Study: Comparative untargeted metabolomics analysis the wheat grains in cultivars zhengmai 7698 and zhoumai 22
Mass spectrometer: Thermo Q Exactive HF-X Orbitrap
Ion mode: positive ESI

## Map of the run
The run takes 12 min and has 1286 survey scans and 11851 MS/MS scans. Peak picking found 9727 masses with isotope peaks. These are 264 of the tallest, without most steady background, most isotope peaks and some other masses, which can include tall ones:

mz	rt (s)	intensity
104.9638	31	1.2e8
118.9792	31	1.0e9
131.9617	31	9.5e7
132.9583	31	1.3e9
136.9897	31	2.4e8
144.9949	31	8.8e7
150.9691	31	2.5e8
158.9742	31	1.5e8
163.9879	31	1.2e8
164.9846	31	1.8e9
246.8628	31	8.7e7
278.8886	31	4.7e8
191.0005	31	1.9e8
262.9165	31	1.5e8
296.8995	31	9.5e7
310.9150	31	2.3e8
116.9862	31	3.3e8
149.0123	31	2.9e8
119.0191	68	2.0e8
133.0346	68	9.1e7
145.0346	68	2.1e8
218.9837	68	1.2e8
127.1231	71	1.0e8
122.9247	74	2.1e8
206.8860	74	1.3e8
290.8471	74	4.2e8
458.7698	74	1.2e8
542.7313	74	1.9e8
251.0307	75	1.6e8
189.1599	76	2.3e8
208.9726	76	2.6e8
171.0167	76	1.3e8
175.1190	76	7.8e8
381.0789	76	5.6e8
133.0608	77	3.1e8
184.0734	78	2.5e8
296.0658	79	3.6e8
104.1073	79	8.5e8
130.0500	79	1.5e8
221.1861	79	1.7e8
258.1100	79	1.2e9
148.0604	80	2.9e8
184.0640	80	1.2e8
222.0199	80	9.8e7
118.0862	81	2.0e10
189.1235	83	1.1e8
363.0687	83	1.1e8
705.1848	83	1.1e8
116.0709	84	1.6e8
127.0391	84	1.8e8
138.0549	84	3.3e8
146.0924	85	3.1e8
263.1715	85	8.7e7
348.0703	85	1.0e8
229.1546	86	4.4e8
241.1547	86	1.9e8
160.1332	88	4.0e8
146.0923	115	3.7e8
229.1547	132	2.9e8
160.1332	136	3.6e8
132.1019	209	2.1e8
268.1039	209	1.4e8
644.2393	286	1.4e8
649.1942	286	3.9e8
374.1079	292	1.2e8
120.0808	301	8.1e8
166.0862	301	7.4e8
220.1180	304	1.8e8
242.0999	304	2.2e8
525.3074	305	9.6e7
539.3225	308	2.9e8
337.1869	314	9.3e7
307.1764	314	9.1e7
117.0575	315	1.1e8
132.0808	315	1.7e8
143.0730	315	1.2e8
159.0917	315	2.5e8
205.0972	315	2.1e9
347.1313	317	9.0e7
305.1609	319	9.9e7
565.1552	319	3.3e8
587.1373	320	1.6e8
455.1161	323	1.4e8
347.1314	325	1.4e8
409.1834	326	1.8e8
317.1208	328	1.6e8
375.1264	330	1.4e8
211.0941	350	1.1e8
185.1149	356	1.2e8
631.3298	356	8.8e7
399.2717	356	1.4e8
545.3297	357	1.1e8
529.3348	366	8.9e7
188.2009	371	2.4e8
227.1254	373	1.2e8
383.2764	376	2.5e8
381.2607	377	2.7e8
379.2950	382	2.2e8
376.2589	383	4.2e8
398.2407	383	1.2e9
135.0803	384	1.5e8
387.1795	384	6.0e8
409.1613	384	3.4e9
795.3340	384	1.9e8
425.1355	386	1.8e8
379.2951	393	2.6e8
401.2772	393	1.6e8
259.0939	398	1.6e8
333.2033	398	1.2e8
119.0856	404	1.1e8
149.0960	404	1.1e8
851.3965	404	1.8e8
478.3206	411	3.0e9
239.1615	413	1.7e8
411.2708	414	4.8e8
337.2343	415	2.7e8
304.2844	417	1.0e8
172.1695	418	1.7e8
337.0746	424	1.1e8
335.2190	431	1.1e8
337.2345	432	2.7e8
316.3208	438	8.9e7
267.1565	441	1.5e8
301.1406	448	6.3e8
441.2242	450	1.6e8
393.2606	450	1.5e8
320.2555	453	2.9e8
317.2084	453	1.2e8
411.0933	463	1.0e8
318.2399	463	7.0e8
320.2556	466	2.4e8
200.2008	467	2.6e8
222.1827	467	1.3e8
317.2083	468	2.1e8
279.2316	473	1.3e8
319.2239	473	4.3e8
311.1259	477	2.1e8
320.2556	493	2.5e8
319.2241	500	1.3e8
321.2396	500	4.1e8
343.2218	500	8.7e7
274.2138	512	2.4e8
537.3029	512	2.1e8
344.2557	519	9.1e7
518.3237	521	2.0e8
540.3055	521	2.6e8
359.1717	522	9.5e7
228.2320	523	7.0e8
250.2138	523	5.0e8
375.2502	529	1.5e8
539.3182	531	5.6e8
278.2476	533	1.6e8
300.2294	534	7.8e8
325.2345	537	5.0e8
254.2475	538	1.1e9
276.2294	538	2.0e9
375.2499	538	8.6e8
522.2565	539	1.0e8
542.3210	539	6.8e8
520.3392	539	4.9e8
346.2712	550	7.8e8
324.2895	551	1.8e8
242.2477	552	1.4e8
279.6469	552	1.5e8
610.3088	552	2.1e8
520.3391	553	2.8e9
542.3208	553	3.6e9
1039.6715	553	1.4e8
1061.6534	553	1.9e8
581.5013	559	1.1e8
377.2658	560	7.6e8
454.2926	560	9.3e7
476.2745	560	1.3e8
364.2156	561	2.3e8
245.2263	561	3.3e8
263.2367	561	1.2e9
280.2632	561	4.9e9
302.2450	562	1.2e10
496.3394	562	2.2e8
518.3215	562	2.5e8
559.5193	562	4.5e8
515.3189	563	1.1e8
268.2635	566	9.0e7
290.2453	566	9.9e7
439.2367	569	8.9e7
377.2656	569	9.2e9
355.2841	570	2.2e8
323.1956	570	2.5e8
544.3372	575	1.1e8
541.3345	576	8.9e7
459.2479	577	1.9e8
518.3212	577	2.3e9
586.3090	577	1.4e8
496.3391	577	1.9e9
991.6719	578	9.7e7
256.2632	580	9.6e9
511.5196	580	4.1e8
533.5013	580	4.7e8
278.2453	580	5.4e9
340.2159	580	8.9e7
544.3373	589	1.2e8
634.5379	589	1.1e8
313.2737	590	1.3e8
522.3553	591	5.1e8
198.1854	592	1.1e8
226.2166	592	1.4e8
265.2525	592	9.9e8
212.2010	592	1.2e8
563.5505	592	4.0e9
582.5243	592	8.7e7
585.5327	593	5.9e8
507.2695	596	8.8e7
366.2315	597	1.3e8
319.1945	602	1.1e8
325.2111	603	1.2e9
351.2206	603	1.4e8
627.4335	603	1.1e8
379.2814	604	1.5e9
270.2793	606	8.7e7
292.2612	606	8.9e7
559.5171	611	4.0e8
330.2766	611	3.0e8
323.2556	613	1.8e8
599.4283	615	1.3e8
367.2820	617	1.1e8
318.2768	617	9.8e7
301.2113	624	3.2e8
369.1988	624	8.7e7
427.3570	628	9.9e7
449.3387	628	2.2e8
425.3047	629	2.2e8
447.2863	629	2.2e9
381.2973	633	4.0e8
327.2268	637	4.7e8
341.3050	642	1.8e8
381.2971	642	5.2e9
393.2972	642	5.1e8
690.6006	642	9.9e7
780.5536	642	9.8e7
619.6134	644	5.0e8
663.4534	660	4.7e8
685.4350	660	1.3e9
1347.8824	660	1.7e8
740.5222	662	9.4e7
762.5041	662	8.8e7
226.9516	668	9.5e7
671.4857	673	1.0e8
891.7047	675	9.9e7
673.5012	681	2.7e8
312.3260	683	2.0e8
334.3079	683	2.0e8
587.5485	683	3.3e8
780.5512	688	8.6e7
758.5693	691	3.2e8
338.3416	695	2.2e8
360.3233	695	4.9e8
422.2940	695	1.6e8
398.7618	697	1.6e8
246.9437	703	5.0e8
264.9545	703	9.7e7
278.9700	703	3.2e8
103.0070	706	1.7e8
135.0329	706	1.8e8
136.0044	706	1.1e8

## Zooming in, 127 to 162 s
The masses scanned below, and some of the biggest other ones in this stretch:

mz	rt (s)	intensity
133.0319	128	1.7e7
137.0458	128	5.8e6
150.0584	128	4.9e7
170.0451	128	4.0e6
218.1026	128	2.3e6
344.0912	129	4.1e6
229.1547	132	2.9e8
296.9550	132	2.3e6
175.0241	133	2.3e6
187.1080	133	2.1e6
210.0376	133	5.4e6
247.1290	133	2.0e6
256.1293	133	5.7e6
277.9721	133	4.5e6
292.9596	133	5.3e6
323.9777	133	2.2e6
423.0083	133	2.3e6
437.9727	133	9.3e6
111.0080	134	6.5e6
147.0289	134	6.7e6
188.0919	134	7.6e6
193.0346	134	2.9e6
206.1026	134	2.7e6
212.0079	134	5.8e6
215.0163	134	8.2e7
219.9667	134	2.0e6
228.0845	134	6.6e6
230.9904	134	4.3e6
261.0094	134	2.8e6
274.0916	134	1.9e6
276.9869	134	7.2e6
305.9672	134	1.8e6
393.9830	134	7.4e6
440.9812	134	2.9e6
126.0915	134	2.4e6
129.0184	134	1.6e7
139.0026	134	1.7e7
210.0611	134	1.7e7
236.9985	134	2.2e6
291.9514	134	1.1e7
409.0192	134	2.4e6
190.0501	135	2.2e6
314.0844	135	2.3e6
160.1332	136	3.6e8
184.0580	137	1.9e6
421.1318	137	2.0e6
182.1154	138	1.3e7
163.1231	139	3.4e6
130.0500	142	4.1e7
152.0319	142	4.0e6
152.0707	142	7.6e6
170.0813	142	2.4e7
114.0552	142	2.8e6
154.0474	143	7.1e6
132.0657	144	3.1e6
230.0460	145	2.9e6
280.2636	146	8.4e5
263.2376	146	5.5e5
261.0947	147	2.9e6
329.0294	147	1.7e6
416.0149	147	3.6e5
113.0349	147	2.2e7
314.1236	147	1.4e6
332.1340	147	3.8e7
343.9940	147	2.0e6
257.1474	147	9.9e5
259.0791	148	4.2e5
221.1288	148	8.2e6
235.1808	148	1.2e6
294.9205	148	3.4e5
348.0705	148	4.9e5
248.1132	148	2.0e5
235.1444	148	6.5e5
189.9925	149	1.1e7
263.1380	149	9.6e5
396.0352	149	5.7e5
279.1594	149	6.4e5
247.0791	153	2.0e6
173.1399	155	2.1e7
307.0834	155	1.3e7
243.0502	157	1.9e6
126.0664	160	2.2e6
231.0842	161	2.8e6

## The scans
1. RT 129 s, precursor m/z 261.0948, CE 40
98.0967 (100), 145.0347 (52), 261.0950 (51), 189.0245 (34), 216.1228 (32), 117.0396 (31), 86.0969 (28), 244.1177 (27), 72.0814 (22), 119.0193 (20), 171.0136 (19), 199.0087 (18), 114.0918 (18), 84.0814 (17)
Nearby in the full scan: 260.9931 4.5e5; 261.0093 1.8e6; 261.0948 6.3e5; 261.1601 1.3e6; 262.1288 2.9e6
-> Fragments with one fitting formula: 114.0918 C6H12NO+, 98.0967 C6H12N+, 86.0969 C5H12N+, 84.0814 C5H10N+, 72.0814 C4H10N+. Commonly read as 86.0969 (leucine or isoleucine immonium), 84.0814 (lysine or pipecolate immonium), though other structures fit. The spectrum may be mixed.

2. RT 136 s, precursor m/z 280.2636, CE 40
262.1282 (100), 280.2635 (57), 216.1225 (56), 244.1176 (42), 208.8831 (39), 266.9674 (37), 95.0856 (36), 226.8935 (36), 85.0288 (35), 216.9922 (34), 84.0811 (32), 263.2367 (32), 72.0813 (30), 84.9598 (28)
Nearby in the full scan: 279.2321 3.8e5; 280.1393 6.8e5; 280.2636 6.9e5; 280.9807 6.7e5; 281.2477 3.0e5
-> Ion formula probably C18H34NO+. The call may need more than this one scan. Much of the strong signal is not assigned to this ion. The spectrum may be mixed.

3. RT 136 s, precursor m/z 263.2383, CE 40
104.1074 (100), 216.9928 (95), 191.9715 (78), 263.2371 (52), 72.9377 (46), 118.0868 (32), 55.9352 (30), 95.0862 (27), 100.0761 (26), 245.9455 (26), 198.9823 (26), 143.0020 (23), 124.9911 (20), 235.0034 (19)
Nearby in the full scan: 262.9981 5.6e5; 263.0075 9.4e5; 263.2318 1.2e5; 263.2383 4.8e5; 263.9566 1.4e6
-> Fragments with one fitting formula: 95.0862 C7H11+. The spectrum may be mixed.

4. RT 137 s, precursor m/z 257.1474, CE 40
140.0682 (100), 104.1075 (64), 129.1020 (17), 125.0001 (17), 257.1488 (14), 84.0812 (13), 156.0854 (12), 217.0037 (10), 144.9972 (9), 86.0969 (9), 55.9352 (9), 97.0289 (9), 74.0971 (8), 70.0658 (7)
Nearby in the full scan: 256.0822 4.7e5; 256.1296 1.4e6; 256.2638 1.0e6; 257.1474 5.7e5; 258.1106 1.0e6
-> Composition C10H22N2NaO4+; not identified further. Estimated probability 0.93.
Annotated peaks:
- 257.1488 = C10H22N2NaO4+ (precursor)
- 140.0682 = C5H11NNaO2+
- 129.1020 = C6H13N2O+
- 104.1075 = C5H14NO+
- 97.0289 = C5H5O2+
- 86.0969 = C5H12N+
- 84.0812 = C5H10N+
- 74.0971 = C4H12N+
- 70.0658 = C4H8N+

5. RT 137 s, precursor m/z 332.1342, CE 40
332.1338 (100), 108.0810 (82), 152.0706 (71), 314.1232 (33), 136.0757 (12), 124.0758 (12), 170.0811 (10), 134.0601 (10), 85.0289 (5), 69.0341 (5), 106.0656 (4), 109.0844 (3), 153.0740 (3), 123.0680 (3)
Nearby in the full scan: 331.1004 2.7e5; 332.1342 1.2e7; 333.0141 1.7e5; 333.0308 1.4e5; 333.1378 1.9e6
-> Tentatively Pyridoxine + O-Hex, Cc1ncc(COC2OC(CO)C(O)C(O)C2O)c(CO)c1O or a related isomer (C14H21NO8, [M+H]+). Estimated probability 0.68.
Annotated peaks:
- 332.1338 = C14H22NO8+ (precursor)
- 314.1232 = C14H20NO7+ (H2O lost)
- 170.0811 = C8H12NO3+
- 152.0706 = C8H10NO2+
- 136.0757 = C8H10NO+
- 134.0601 = C8H8NO+
- 124.0758 = C7H10NO+
- 108.0810 = C7H10N+
- 106.0656 = C7H8N+
- 85.0289 = C4H5O2+
- 69.0341 = C4H5O+
Chance of each structure for C14H21NO8 [M+H]+:
- Pyridoxine + O-Hex, Cc1ncc(COC2OC(CO)C(O)C(O)C2O)c(CO)c1O: 0.24
- Cc1ncc(COCC2OC(O)C(O)C(O)C2O)c(CO)c1O: 0.06
- Cc1ncc(COC2(CO)OC(CO)C(O)C2O)c(CO)c1O: 0.04
- none of these: 0.66

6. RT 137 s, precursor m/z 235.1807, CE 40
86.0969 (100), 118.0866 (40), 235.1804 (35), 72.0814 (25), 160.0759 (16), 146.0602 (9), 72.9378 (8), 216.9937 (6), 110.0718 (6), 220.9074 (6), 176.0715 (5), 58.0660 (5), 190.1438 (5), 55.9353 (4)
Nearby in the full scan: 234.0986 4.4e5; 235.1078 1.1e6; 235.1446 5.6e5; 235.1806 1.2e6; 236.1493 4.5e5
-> Ion C14H23N2O+, likely [M+H]+ of C14H22N2O; structure open. Estimated probability 0.89. The spectrum may be mixed.
Annotated peaks:
- 235.1804 = C14H23N2O+ (precursor)
- 86.0969 = C5H12N+
- 72.0814 = C4H10N+
- 58.0660 = C3H8N+
Chance of each structure:
- (2-anilino-2-oxoethyl)-triethylazanium, CC[N+](CC)(CC)CC(=O)Nc1ccccc1 as [M]+: 0.07
- 2-(diethylamino)-N-(2-phenylethyl)acetamide, CCN(CC)CC(=O)NCCc1ccccc1 as [M+H]+: 0.04
- none of these: 0.89

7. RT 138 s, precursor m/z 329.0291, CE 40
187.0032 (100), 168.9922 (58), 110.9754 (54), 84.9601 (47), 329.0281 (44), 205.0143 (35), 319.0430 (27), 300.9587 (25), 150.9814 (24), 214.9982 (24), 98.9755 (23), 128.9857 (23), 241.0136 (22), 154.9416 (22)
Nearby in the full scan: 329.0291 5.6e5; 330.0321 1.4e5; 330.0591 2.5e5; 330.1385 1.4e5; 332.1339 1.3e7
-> Likely calcium adduct ion: CaC10H13N2O8+. Estimated probability 0.76.

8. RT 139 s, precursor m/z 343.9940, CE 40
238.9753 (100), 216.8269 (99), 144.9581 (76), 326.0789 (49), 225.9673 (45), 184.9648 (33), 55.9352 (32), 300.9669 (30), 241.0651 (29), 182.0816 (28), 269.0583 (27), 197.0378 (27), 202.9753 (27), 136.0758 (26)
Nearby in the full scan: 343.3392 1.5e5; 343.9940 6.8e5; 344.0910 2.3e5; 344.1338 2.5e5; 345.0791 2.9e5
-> Likely iron adduct ion: FeC10H12N2O8+. Estimated probability 0.67. The spectrum may be mixed.

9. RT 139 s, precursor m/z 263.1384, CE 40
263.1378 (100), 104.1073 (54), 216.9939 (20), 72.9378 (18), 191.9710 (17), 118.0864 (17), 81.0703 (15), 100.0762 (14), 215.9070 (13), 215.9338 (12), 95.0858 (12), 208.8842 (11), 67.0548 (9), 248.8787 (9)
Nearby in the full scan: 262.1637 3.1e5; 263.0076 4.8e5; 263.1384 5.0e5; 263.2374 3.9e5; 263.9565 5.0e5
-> Fragments with one fitting formula: 118.0864 C5H12NO2+, 104.1073 C5H14NO+, 100.0762 C5H10NO+, 95.0858 C7H11+, 81.0703 C6H9+, 67.0548 C5H7+. Commonly read as 104.1073 (choline), though other structures fit. The spectrum may be mixed.

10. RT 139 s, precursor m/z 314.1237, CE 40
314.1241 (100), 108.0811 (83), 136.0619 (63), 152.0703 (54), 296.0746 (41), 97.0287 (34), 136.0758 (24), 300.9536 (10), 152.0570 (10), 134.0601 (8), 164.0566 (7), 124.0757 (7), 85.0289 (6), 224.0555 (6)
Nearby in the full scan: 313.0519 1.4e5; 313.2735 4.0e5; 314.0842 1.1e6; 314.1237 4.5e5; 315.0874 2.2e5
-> Appears at about the same time as scan 5, and together they fit one molecule, C14H21NO8, as [M+H]+ there and [M+H-H2O]+ here. That would make the ion C14H20NO7+.
Annotated peaks:
- 314.1241 = C14H20NO7+ (precursor)
- 224.0555 = C10H10NO5+ (C4H10O2 lost)
- 164.0566 = C5H10NO5+
- 152.0703 = C8H10NO2+
- 136.0758 = C8H10NO+
- 134.0601 = C8H8NO+
- 124.0757 = C7H10NO+
- 108.0811 = C7H10N+
- 97.0287 = C5H5O2+
- 85.0289 = C4H5O2+
Chance of each structure for C14H21NO8 [M+H-H2O]+:
- Pyridoxine + O-Hex, Cc1ncc(COC2OC(CO)C(O)C(O)C2O)c(CO)c1O: 0.09
- Cc1ncc(COCC2OC(O)C(O)C(O)C2O)c(CO)c1O: 0.05
- none of these: 0.86

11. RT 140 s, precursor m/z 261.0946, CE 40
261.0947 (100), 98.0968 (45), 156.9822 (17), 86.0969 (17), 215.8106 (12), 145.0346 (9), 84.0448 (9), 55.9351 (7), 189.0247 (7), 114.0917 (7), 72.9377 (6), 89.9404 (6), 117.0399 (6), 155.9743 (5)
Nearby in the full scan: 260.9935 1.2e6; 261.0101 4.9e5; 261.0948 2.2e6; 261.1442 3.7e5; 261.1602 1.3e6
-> Fragments with one fitting formula: 114.0917 C6H12NO+, 98.0968 C6H12N+, 86.0969 C5H12N+, 84.0448 C4H6NO+. Commonly read as 86.0969 (leucine or isoleucine immonium), 84.0448 (glutamate or glutamine fragment), though other structures fit. The spectrum may be mixed.

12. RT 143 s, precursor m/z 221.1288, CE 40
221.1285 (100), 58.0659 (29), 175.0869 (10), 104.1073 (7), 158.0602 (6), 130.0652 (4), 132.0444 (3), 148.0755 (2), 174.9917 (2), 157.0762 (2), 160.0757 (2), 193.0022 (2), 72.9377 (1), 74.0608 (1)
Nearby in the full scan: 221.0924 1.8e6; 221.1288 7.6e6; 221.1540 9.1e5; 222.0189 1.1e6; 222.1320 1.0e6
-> Ion C12H17N2O2+, likely [M+H]+ of C12H16N2O2; structure open. Estimated probability 0.75.
Annotated peaks:
- 221.1285 = C12H17N2O2+ (precursor)
- 175.0869 = C10H11N2O+ (C2H6O lost)
- 160.0757 = C10H10NO+ (C2H7NO lost)
- 158.0602 = C10H8NO+
- 157.0762 = C10H9N2+
- 148.0755 = C9H10NO+ (C3H7NO lost)
- 132.0444 = C8H6NO+ (C4H11NO lost)
- 130.0652 = C9H8N+ (C3H9NO2 lost)
- 74.0608 = C3H8NO+
- 58.0659 = C3H8N+
Chance of each structure for C12H16N2O2 [M+H]+:
- O=c1cccc2n1CC1CC2CN(CO)C1: 0.46
- C[N+]1([O-])CC2CC(C1)c1cccc(=O)n1C2: 0.03
- none of these: 0.51

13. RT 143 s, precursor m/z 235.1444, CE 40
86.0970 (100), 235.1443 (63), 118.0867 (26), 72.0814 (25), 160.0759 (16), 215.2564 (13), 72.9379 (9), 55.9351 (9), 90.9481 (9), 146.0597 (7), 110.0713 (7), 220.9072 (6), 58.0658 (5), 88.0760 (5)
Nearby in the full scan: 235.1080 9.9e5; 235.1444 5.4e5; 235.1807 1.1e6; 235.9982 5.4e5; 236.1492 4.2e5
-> Fragments with one fitting formula: 86.0970 C5H12N+, 72.0814 C4H10N+, 58.0658 C3H8N+. Commonly read as 86.0970 (leucine or isoleucine immonium), though other structures fit. The spectrum may be mixed.

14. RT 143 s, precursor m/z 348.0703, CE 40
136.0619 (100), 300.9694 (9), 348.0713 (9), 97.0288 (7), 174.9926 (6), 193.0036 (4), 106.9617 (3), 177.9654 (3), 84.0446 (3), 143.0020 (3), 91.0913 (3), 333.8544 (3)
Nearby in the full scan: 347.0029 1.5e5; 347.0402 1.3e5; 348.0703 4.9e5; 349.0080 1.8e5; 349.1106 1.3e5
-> Likely adenosine 5'-monophosphate, Nc1ncnc2c1ncn2C1OC(COP(=O)(O)O)C(O)C1O (C10H14N5O7P, [M+H]+). Estimated probability 0.73.
Annotated peaks:
- 348.0713 = C10H15N5O7P+ (precursor)
- 136.0619 = C5H6N5+ protonated adenine
- 97.0288 = C5H5O2+
Chance of each structure for C10H14N5O7P [M+H]+:
- adenosine 5'-monophosphate, Nc1ncnc2c1ncn2C1OC(COP(=O)(O)O)C(O)C1O: 0.73
- 2'-Adenylic acid, Nc1ncnc2c1ncn2C1OC(CO)C(O)C1OP(=O)(O)O: 0.05
- none of these: 0.22

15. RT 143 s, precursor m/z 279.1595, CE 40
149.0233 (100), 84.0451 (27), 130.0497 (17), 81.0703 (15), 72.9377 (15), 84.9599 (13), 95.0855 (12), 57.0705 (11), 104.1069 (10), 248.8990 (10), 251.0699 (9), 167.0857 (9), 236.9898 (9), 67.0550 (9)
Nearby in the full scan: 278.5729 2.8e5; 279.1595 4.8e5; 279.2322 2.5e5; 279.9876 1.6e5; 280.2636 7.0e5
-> Composition C16H23O4+; not identified further. Estimated probability 0.94.
Annotated peaks:
- 167.0857 = C13H11+
- 149.0233 = C8H5O3+
- 95.0855 = C7H11+
- 81.0703 = C6H9+
- 67.0550 = C5H7+
- 57.0705 = C4H9+
Chance of each structure for C16H22O4 [M+H]+:
- Dibutyl phthalate, CCCCOC(=O)c1ccccc1C(=O)OCCCC: 0.26
- Diisobutyl phthalate, CC(C)COC(=O)c1ccccc1C(=O)OCC(C)C: 0.08
- 2-Methyl butyl propyl phthalate, CCCOC(=O)c1ccccc1C(=O)OCC(C)CC: 0.05
- Octyl hydrogen phthalate, CCCCCCCCOC(=O)c1ccccc1C(=O)O: 0.05
- none of these: 0.56

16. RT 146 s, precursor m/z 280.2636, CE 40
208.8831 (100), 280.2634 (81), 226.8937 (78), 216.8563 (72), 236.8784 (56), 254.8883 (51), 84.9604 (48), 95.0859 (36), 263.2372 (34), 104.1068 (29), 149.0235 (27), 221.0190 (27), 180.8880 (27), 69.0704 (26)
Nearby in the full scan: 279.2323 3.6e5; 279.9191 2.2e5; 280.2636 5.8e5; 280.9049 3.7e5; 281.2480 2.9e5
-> Ion formula probably C18H34NO+. The call may need more than this one scan. Much of the strong signal is not assigned to this ion. The spectrum may be mixed.

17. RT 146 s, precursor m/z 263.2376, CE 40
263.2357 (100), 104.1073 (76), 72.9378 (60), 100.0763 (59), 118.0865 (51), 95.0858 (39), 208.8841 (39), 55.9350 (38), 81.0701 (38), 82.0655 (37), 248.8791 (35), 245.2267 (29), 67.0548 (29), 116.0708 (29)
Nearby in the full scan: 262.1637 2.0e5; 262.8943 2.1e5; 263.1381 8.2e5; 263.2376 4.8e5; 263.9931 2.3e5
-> Precursor loses H2O to 245.2267. Fragments with one fitting formula: 95.0858 C7H11+, 81.0701 C6H9+, 67.0548 C5H7+. The spectrum may be mixed.

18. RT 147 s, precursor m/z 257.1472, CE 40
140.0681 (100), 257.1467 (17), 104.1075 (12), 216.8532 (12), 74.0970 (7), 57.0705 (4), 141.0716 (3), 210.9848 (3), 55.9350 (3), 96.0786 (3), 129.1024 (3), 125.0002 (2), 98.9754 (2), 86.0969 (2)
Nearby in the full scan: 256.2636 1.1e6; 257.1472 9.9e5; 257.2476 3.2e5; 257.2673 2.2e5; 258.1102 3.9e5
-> Composition C10H22N2NaO4+; not identified further. Estimated probability 0.97.
Annotated peaks:
- 257.1467 = C10H22N2NaO4+ (precursor)
- 140.0681 = C5H11NNaO2+
- 104.1075 = C5H14NO+
- 74.0970 = C4H12N+
- 57.0705 = C4H9+

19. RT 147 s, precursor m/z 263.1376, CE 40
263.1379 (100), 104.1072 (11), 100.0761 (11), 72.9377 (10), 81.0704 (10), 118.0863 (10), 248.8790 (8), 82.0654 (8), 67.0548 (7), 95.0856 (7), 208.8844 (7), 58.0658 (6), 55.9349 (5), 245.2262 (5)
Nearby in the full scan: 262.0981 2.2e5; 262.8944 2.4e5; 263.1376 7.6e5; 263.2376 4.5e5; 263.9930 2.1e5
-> Composition C12H20N2NaO3+; not identified further. This ion alone may not settle the call. Estimated probability 0.94.
Annotated peaks:
- 263.1379 = C12H20N2NaO3+ (precursor)
- 118.0863 = C5H12NO2+
- 104.1072 = C5H14NO+
- 100.0761 = C5H10NO+
- 95.0856 = C7H11+
- 82.0654 = C5H8N+
- 81.0704 = C6H9+
- 67.0548 = C5H7+
- 58.0658 = C3H8N+

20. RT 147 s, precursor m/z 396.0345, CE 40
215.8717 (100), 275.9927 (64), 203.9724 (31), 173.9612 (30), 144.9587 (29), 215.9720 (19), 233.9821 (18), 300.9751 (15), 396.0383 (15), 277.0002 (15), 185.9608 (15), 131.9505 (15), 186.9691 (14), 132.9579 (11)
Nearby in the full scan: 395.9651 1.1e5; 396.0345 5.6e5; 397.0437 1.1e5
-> Likely inorganic or metal-containing ion. Estimated probability 0.80.

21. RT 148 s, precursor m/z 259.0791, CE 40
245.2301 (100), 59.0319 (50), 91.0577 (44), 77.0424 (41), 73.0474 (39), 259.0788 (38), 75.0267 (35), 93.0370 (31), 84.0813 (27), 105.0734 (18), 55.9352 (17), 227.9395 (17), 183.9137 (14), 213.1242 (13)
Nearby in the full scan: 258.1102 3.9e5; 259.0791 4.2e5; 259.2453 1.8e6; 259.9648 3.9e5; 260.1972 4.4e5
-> Fragments with one fitting formula: 84.0813 C5H10N+. Commonly read as 84.0813 (lysine or pipecolate immonium), though other structures fit. The spectrum may be mixed.

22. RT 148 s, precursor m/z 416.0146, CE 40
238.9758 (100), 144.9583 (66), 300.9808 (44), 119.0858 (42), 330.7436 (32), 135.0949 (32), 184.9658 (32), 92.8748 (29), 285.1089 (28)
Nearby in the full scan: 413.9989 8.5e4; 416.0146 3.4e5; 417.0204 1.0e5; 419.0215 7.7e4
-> Likely inorganic or metal-containing ion. Estimated probability 0.65.

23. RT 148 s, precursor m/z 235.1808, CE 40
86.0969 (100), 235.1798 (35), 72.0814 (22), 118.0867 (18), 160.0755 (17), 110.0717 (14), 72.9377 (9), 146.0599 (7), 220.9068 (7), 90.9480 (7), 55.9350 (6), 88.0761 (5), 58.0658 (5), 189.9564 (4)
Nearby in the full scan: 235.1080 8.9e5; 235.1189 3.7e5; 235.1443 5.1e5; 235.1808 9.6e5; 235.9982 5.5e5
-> Ion C14H23N2O+, likely [M+H]+ of C14H22N2O; structure open. Estimated probability 0.89. The spectrum may be mixed.
Annotated peaks:
- 235.1798 = C14H23N2O+ (precursor)
- 88.0761 = C4H10NO+
- 86.0969 = C5H12N+
- 72.0814 = C4H10N+
- 58.0658 = C3H8N+

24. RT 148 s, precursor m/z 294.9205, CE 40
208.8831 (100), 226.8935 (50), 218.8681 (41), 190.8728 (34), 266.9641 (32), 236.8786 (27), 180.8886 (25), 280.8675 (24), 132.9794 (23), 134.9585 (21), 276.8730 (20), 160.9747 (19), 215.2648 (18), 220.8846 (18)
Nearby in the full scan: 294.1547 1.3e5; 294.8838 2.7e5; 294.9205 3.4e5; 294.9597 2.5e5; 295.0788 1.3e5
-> Likely inorganic or metal-containing ion. Estimated probability 0.80. The spectrum may be mixed.

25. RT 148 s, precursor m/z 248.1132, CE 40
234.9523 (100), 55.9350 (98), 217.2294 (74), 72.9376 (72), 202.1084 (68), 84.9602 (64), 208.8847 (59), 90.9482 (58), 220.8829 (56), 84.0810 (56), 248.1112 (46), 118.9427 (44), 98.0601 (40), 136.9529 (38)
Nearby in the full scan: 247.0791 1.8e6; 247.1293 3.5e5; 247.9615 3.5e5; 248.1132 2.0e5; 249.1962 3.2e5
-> Precursor loses CH2O2 to 202.1084. Fragments with one fitting formula: 98.0601 C5H8NO+, 84.0810 C5H10N+. Commonly read as 84.0810 (lysine or pipecolate immonium), though other structures fit. The spectrum may be mixed.

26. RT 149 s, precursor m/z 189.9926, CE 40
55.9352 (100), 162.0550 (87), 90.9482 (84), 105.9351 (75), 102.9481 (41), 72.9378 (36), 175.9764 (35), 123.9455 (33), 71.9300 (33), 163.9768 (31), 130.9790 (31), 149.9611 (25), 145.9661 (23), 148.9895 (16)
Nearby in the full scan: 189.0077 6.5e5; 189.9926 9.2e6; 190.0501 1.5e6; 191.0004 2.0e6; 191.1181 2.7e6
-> Likely inorganic or metal-containing ion. Estimated probability 0.80.

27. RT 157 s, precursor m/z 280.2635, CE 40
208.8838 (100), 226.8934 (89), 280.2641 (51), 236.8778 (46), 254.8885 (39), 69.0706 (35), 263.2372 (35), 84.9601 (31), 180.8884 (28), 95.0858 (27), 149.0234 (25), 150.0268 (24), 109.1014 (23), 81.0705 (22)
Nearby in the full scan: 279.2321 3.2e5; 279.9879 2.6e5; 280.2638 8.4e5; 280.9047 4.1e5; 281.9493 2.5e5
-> Ion formula probably C18H34NO+. The call may need more than this one scan. Much of the strong signal is not assigned to this ion. The spectrum may be mixed.

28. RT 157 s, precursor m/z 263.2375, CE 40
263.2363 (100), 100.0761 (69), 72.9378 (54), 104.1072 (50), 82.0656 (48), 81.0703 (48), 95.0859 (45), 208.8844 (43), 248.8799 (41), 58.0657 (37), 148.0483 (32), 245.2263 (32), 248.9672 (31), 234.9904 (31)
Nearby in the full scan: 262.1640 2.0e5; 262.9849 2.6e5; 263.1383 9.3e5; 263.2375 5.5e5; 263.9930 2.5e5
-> Fragments with one fitting formula: 95.0859 C7H11+, 81.0703 C6H9+, 58.0657 C3H8N+. The spectrum may be mixed.

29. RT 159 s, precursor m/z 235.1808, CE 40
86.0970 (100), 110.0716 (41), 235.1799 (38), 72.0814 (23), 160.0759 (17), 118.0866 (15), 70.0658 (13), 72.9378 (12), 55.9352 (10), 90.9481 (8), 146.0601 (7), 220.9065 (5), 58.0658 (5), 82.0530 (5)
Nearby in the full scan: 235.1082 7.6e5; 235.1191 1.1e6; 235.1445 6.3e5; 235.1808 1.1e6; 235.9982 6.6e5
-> Ion C14H23N2O+, likely [M+H]+ of C14H22N2O; structure open. Estimated probability 0.89. The spectrum may be mixed.
Annotated peaks:
- 235.1799 = C14H23N2O+ (precursor)
- 86.0970 = C5H12N+
- 72.0814 = C4H10N+
- 70.0658 = C4H8N+
- 58.0658 = C3H8N+

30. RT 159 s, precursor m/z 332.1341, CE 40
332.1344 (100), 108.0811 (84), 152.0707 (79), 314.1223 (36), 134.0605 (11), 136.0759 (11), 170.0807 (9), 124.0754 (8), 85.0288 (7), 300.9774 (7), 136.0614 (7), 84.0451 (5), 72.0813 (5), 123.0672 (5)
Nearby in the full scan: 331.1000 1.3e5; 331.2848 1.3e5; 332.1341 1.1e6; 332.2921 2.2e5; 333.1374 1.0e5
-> Tentatively Pyridoxine + O-Hex, Cc1ncc(COC2OC(CO)C(O)C(O)C2O)c(CO)c1O or a related isomer (C14H21NO8, [M+H]+). Estimated probability 0.67. Class: Pyridines and derivatives.
Annotated peaks:
- 332.1344 = C14H22NO8+ (precursor)
- 170.0807 = C8H12NO3+
- 152.0707 = C8H10NO2+
- 136.0759 = C8H10NO+
- 136.0614 = C4H10NO4+
- 134.0605 = C8H8NO+
- 124.0754 = C7H10NO+
- 108.0811 = C7H10N+
- 85.0288 = C4H5O2+
- 84.0451 = C4H6NO+
- 72.0813 = C4H10N+
Chance of each structure for C14H21NO8 [M+H]+:
- Pyridoxine + O-Hex, Cc1ncc(COC2OC(CO)C(O)C(O)C2O)c(CO)c1O: 0.24
- Cc1ncc(COCC2OC(O)C(O)C(O)C2O)c(CO)c1O: 0.06
- Cc1ncc(COC2(CO)OC(CO)C(O)C2O)c(CO)c1O: 0.04
- none of these: 0.66

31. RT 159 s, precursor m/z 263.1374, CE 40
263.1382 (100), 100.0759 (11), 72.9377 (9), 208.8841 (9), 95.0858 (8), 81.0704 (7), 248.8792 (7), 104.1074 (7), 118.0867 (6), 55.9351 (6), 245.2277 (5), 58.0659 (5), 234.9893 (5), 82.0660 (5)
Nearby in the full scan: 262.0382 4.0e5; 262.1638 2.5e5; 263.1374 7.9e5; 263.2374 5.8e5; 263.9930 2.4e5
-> Composition C12H20N2NaO3+; not identified further. This ion alone may not settle the call. Estimated probability 0.97.
Annotated peaks:
- 263.1382 = C12H20N2NaO3+ (precursor)
- 118.0867 = C5H12NO2+
- 104.1074 = C5H14NO+
- 100.0759 = C5H10NO+
- 95.0858 = C7H11+
- 82.0660 = C5H8N+
- 81.0704 = C6H9+
- 58.0659 = C3H8N+

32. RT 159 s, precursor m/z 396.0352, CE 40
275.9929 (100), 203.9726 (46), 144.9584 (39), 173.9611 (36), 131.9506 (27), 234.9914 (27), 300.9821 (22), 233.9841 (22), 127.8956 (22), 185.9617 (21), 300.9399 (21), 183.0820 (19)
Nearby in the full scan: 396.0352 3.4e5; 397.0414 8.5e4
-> Likely inorganic or metal-containing ion. Estimated probability 0.80.

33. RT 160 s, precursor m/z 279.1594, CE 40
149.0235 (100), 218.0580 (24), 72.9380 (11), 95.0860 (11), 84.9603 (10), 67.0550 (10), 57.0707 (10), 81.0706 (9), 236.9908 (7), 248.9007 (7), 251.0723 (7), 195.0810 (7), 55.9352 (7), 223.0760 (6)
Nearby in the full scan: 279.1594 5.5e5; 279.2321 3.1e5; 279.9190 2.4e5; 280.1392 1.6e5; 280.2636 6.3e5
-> Composition C16H23O4+; not identified further. Estimated probability 0.99.
Annotated peaks:
- 195.0810 = C14H11O+
- 149.0235 = C8H5O3+
- 95.0860 = C7H11+
- 81.0706 = C6H9+
- 67.0550 = C5H7+
- 57.0707 = C4H9+
Chance of each structure for C16H22O4 [M+H]+:
- Dibutyl phthalate, CCCCOC(=O)c1ccccc1C(=O)OCCCC: 0.35
- Diisobutyl phthalate, CC(C)COC(=O)c1ccccc1C(=O)OCC(C)C: 0.07
- MEHP, CCCCC(CC)COC(=O)c1ccccc1C(=O)O: 0.04
- none of these: 0.54

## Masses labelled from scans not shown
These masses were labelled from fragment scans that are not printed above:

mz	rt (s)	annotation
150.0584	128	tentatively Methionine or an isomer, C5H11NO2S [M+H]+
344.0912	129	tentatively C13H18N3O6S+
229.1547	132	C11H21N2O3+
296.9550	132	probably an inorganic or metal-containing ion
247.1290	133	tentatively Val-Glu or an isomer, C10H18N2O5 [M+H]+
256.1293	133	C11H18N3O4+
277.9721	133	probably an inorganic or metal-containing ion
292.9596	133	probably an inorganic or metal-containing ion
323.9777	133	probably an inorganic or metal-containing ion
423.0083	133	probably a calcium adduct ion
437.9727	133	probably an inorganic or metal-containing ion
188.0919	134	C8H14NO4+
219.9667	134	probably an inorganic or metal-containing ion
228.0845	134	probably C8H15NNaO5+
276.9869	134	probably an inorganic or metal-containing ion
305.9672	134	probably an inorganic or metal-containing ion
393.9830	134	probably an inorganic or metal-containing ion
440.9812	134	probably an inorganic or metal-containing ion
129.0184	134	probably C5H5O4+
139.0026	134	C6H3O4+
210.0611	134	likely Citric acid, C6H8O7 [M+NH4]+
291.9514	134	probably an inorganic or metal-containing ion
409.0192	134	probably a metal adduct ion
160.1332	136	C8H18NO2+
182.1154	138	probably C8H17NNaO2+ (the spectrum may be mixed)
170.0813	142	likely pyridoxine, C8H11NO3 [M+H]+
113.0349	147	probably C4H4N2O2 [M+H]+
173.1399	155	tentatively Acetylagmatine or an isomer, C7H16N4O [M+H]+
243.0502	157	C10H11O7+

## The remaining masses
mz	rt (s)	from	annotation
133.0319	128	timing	probably [M+H-NH3]+ of the molecule that gives 150.0584 (tentatively Methionine or an isomer)
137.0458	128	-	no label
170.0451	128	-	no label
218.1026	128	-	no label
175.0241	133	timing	probably [M+H-H2O]+ of the molecule that gives 210.0611 (likely Citric acid)
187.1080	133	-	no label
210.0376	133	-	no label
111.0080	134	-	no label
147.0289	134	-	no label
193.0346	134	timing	probably [M+H]+ of the molecule that gives 210.0611 (likely Citric acid)
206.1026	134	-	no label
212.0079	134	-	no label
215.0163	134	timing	probably [M+Na]+ of the molecule that gives 210.0611 (likely Citric acid)
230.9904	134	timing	probably [M+K]+ of the molecule that gives 210.0611 (likely Citric acid)
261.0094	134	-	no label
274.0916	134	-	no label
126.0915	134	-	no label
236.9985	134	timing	probably [M+2Na-H]+ of the molecule that gives 210.0611 (likely Citric acid)
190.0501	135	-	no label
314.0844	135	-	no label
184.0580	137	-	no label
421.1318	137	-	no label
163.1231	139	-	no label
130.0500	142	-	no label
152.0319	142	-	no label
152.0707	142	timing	probably [M+H-H2O]+ of the molecule that gives 170.0813 (likely pyridoxine)
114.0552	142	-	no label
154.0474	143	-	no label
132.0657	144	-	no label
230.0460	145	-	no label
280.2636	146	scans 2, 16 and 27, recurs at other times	tentatively C18H34NO+ (the spectrum may be mixed) (perhaps background, or a peak's tail)
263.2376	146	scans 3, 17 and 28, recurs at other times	no label (perhaps background, or a peak's tail)
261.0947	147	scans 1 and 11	no label
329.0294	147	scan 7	probably a calcium adduct ion
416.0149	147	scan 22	probably an inorganic or metal-containing ion
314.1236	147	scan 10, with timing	probably [M+H-H2O]+ of the molecule that gives 332.1340 (tentatively Pyridoxine + O-Hex or an isomer)
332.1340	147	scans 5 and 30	tentatively Pyridoxine + O-Hex or an isomer, C14H21NO8 [M+H]+
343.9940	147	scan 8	probably an iron adduct ion
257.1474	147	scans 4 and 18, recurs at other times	C10H22N2NaO4+ (perhaps background, or a peak's tail)
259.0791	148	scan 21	no label
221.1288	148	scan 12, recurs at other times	probably C12H16N2O2 [M+H]+ (perhaps background, or a peak's tail)
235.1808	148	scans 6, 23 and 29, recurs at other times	probably C14H22N2O [M+H]+ (the spectrum may be mixed) (perhaps background, or a peak's tail)
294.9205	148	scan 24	probably an inorganic or metal-containing ion
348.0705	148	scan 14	likely adenosine 5'-monophosphate, C10H14N5O7P [M+H]+
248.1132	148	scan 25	no label
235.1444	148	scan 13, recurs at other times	no label (perhaps background, or a peak's tail)
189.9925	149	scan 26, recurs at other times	probably an inorganic or metal-containing ion (perhaps background, or a peak's tail)
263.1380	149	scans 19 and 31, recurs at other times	probably C12H20N2NaO3+ (perhaps background, or a peak's tail)
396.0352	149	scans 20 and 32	probably an inorganic or metal-containing ion
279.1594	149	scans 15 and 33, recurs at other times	C16H23O4+ (perhaps background, or a peak's tail)
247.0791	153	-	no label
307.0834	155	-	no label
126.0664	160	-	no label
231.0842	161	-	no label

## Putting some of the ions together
- At 128 s, 2 masses probably come from one molecule, tentatively Methionine or an isomer (C5H11NO2S): 150.0584 [M+H]+ and 133.0319 [M+H-NH3]+.
- At 134 s, 6 masses probably come from one molecule, likely Citric acid (C6H8O7): 210.0611 [M+NH4]+, 193.0346 [M+H]+, 215.0163 [M+Na]+, 230.9904 [M+K]+, 175.0241 [M+H-H2O]+ and 236.9985 [M+2Na-H]+.
- At 142 s, 2 masses probably come from one molecule, likely pyridoxine (C8H11NO3): 170.0813 [M+H]+ and 152.0707 [M+H-H2O]+.
- At 147 s, 2 masses probably come from one molecule, tentatively Pyridoxine + O-Hex or an isomer (C14H21NO8): 332.1340 [M+H]+ and 314.1236 [M+H-H2O]+.